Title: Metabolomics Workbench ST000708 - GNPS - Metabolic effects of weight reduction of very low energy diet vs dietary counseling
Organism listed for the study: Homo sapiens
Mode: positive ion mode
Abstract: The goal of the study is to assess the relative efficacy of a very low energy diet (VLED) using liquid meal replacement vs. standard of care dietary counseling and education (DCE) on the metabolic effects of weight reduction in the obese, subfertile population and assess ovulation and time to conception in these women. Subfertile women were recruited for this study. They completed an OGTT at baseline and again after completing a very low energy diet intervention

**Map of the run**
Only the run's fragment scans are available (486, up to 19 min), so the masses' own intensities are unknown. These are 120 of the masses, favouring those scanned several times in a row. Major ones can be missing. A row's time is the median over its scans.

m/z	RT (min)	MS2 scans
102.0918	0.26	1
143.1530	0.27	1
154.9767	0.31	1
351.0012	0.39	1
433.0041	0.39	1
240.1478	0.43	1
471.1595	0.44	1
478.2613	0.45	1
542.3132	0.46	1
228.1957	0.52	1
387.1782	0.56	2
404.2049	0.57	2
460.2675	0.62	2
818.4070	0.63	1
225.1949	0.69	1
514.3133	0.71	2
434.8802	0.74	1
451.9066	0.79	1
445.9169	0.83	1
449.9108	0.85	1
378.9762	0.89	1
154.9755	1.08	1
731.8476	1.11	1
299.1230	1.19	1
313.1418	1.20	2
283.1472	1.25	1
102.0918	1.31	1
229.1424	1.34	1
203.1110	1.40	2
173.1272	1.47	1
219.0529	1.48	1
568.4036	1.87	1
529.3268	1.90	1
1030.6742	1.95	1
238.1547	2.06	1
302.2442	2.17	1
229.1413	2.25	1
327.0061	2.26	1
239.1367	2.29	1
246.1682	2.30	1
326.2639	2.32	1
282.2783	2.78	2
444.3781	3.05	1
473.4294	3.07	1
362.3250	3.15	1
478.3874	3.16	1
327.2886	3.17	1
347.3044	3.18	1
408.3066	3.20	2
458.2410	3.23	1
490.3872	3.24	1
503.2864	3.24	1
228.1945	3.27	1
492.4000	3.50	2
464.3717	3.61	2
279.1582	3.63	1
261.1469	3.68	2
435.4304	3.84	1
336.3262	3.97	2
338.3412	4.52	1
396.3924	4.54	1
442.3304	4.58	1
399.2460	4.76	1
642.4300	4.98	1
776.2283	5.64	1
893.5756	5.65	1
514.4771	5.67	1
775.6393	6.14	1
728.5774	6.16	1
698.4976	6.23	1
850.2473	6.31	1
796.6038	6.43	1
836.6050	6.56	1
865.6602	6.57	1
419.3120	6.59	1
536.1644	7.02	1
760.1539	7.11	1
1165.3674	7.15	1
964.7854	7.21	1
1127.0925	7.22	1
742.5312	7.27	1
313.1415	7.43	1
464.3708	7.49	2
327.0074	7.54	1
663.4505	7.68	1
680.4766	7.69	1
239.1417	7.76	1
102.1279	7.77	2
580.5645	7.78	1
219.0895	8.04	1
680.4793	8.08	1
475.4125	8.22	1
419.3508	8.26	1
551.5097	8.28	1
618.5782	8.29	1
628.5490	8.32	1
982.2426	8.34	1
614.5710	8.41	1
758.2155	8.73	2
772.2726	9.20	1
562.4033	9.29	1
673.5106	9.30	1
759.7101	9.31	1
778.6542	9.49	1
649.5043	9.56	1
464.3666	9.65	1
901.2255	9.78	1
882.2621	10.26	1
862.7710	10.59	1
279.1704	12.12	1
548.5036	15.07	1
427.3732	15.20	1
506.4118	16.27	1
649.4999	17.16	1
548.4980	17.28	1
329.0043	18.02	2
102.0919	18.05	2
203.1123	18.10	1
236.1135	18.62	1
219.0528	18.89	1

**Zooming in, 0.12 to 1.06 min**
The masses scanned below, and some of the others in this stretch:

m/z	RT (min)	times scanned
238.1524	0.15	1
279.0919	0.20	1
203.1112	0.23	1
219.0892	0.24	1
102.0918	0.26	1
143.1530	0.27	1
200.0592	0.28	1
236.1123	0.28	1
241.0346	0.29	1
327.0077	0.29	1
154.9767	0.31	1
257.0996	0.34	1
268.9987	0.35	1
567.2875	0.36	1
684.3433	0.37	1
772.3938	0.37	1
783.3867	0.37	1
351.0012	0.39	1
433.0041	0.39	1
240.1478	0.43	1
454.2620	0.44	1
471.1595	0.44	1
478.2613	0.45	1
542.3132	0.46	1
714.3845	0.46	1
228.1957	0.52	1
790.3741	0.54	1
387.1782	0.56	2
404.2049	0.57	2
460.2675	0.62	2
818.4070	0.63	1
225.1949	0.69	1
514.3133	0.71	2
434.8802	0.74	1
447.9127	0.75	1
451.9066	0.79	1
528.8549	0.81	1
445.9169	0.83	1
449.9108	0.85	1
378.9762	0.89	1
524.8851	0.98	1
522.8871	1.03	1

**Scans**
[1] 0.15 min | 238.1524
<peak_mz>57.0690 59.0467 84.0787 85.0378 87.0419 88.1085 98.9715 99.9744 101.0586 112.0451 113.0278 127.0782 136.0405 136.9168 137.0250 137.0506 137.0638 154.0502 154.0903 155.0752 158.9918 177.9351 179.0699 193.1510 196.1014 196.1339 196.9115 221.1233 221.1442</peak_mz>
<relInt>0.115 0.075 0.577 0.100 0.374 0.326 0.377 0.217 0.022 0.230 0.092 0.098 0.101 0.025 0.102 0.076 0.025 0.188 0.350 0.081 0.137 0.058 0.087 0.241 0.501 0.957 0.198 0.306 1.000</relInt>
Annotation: Small ions: 57.0690 C4H9+. No confident formula. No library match.

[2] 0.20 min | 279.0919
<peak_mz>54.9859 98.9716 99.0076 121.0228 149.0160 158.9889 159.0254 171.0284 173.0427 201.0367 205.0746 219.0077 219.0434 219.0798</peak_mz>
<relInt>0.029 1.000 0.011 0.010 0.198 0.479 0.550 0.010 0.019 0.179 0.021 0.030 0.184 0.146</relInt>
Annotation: Ion formula C18H16OP+; adduct and structure open. This scan alone may not settle the call. Much of the strong signal is not assigned to this ion.

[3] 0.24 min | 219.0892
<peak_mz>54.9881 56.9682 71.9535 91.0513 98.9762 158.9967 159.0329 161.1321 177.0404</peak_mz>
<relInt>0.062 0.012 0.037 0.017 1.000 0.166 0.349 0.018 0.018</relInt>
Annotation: Reads as metal adduct ion. Estimated probability 0.71.

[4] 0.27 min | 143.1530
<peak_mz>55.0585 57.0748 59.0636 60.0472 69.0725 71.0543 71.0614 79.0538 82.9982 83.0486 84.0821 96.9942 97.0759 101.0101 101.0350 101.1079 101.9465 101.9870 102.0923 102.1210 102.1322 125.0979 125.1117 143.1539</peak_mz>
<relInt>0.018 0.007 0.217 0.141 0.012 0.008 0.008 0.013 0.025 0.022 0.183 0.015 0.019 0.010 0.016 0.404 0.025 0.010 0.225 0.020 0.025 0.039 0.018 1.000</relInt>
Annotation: Tentative composition C8H19N2+. This spectrum alone may not be enough to confirm it.

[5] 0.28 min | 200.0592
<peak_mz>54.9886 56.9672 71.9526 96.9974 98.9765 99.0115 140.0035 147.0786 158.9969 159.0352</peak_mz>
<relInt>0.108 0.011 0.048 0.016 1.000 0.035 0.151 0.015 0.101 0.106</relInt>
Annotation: Reads as calcium adduct ion (CaC7H14NO3+). Estimated probability 0.58.

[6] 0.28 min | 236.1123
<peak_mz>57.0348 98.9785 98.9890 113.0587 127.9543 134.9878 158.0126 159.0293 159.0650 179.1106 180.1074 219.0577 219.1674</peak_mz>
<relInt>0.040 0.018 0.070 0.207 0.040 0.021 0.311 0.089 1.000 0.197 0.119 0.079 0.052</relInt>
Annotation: Likely triacetin, CC(=O)OCC(COC(C)=O)OC(C)=O (C9H14O6, [M+NH4]+). This scan alone may not settle the call. Estimated probability 0.75.
Possible structures for C9H14O6 [M+NH4]+ (probability):
- triacetin, CC(=O)OCC(COC(C)=O)OC(C)=O: 75%
- other: 25%
Annotated peaks:
- m/z 113.0587 C6H9O2+
- m/z 159.0293 C6H7O5+
- m/z 159.0650 C7H11O4+ (C2H7NO2 lost)

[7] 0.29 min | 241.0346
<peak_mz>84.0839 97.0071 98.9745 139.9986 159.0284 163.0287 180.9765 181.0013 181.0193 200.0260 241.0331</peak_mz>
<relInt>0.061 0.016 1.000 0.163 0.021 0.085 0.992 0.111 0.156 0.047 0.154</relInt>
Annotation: Reads as metal adduct ion. Estimated probability 0.53.

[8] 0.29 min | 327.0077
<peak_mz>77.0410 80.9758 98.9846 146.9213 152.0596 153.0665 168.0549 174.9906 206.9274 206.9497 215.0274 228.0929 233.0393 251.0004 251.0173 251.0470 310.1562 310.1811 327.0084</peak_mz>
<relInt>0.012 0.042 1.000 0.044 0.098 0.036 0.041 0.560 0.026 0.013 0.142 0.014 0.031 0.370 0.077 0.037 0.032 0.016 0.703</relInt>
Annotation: C9H19Cl3O4P+; most likely C9H18Cl3O4P as [M+H]+. No structure assigned.

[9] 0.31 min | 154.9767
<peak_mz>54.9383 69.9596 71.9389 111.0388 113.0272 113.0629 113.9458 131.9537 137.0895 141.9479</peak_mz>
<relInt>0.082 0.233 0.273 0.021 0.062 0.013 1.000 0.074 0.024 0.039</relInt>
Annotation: Reads as inorganic or metal-containing ion. Estimated probability 0.80.

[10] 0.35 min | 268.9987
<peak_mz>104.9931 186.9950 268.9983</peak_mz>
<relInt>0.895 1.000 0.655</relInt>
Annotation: Reads as salt cluster ion (C6H9O6Na4+). Estimated probability 0.97.

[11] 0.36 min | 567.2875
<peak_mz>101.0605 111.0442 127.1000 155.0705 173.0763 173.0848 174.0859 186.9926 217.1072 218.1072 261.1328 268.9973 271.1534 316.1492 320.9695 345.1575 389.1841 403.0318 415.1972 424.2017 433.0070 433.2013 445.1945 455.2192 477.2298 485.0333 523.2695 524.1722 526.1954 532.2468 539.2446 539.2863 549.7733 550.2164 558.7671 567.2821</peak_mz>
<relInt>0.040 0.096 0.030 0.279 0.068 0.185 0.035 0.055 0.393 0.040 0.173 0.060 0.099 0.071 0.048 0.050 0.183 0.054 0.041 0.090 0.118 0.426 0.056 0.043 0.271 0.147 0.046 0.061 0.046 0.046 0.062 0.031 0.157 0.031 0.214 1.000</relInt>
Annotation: Small ions: 155.0705 C8H11O3+, 111.0442 C6H7O2+. No confident formula. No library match.

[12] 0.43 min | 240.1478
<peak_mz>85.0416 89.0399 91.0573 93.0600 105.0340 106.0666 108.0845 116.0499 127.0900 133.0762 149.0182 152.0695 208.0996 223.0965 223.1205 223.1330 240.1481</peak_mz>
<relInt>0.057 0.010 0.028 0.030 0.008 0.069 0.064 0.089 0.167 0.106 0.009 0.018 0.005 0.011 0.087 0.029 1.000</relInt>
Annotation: Likely Ditolylguanidine, Cc1ccccc1N=C(N)Nc1ccccc1C (C15H17N3, [M+H]+).

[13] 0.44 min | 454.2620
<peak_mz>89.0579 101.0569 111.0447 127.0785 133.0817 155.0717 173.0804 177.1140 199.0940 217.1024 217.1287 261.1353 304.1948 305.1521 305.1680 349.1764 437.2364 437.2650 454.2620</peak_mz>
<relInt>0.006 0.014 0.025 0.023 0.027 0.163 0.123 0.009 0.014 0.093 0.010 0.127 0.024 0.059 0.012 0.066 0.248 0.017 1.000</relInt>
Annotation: Tentative composition C18H41NNaO10+. This ion alone may not settle the call. Estimated probability 0.76.
Annotated peaks:
- m/z 111.0447 C6H7O2+
- m/z 155.0717 C11H9N+•
- m/z 173.0804 C8H13O4+
- m/z 437.2364 C18H38NaO10+ (NH3 lost)
- m/z 454.2620 C18H41NNaO10+ (precursor)

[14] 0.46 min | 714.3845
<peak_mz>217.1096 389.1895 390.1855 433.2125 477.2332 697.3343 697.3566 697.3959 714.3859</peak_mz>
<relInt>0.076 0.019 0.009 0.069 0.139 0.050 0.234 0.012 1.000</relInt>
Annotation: Losses from the precursor: NH3 to 697.3566. No confident formula. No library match.

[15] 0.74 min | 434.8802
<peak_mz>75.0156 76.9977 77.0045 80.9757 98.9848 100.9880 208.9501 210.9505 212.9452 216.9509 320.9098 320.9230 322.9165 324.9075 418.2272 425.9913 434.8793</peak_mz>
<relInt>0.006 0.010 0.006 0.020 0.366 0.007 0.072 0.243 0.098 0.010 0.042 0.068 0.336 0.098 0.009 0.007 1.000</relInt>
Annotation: Reads as inorganic or metal-containing ion. Estimated probability 0.80.

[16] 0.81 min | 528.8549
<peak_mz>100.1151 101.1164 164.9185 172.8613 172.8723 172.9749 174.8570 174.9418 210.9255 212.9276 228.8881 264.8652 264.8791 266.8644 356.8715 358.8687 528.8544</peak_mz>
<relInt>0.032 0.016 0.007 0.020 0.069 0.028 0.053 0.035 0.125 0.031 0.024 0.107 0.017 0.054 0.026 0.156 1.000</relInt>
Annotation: Reads as inorganic or metal-containing ion. Estimated probability 0.80.

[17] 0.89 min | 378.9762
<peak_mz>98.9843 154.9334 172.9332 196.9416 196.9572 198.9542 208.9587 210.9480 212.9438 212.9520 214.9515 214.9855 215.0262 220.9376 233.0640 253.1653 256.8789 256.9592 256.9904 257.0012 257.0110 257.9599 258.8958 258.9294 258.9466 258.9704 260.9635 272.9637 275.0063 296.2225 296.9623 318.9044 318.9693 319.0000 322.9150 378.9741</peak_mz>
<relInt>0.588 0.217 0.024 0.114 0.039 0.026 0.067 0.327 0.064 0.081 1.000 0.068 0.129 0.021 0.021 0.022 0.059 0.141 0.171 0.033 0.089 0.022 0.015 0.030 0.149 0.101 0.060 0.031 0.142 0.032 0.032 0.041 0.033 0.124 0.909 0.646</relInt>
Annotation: Reads as inorganic or metal-containing ion. Estimated probability 0.65.

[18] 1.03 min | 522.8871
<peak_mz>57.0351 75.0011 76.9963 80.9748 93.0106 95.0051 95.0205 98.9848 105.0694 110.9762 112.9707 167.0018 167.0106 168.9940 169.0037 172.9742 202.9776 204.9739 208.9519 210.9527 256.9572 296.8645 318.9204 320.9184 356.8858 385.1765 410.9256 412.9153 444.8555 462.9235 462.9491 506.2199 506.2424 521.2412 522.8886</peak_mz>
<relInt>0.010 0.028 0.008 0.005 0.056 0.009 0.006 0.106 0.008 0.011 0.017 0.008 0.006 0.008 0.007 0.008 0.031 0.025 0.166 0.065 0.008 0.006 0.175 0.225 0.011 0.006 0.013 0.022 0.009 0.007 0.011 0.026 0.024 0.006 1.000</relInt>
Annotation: Reads as inorganic or metal-containing ion. Estimated probability 0.80.

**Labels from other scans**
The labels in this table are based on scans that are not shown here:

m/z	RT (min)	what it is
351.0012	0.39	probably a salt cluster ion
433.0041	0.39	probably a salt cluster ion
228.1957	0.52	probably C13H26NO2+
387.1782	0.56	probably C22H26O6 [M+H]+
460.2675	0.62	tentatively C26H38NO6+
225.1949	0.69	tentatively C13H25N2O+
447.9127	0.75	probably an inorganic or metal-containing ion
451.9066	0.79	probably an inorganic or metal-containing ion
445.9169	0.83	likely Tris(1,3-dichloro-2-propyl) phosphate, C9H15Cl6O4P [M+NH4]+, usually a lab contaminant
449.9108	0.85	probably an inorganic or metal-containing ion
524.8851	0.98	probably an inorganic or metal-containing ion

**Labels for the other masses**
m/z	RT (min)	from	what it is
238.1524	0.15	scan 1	unknown
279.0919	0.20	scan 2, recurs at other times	probably C18H16OP+ (the spectrum may be mixed) (perhaps background, or a peak's tail)
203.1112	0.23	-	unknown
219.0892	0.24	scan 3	probably a metal adduct ion
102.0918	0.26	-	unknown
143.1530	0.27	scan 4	tentatively C8H19N2+
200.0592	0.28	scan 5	probably a calcium adduct ion
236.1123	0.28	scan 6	likely triacetin, C9H14O6 [M+NH4]+
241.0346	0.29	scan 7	probably a metal adduct ion
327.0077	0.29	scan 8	probably C9H18Cl3O4P [M+H]+
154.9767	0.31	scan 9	probably an inorganic or metal-containing ion
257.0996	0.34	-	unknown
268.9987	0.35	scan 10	probably a salt cluster ion
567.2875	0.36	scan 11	unknown
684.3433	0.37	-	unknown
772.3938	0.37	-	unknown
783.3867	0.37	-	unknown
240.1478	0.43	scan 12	likely Ditolylguanidine, C15H17N3 [M+H]+, usually a lab contaminant
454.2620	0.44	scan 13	tentatively C18H41NNaO10+
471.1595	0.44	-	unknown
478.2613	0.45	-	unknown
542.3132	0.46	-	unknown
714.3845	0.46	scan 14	unknown
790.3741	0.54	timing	probably [2M+NH4]+ of the molecule that gives 387.1782 (C22H26O6)
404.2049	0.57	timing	probably [M+NH4]+ of the molecule that gives 387.1782 (C22H26O6)
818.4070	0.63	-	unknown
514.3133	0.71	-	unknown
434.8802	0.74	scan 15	probably an inorganic or metal-containing ion
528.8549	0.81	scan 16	probably an inorganic or metal-containing ion
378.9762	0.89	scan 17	probably an inorganic or metal-containing ion
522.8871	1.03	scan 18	probably an inorganic or metal-containing ion

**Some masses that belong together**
- At 0.56 min, 3 masses probably come from one molecule, C22H26O6: 387.1782 [M+H]+, 404.2049 [M+NH4]+ and 790.3741 [2M+NH4]+.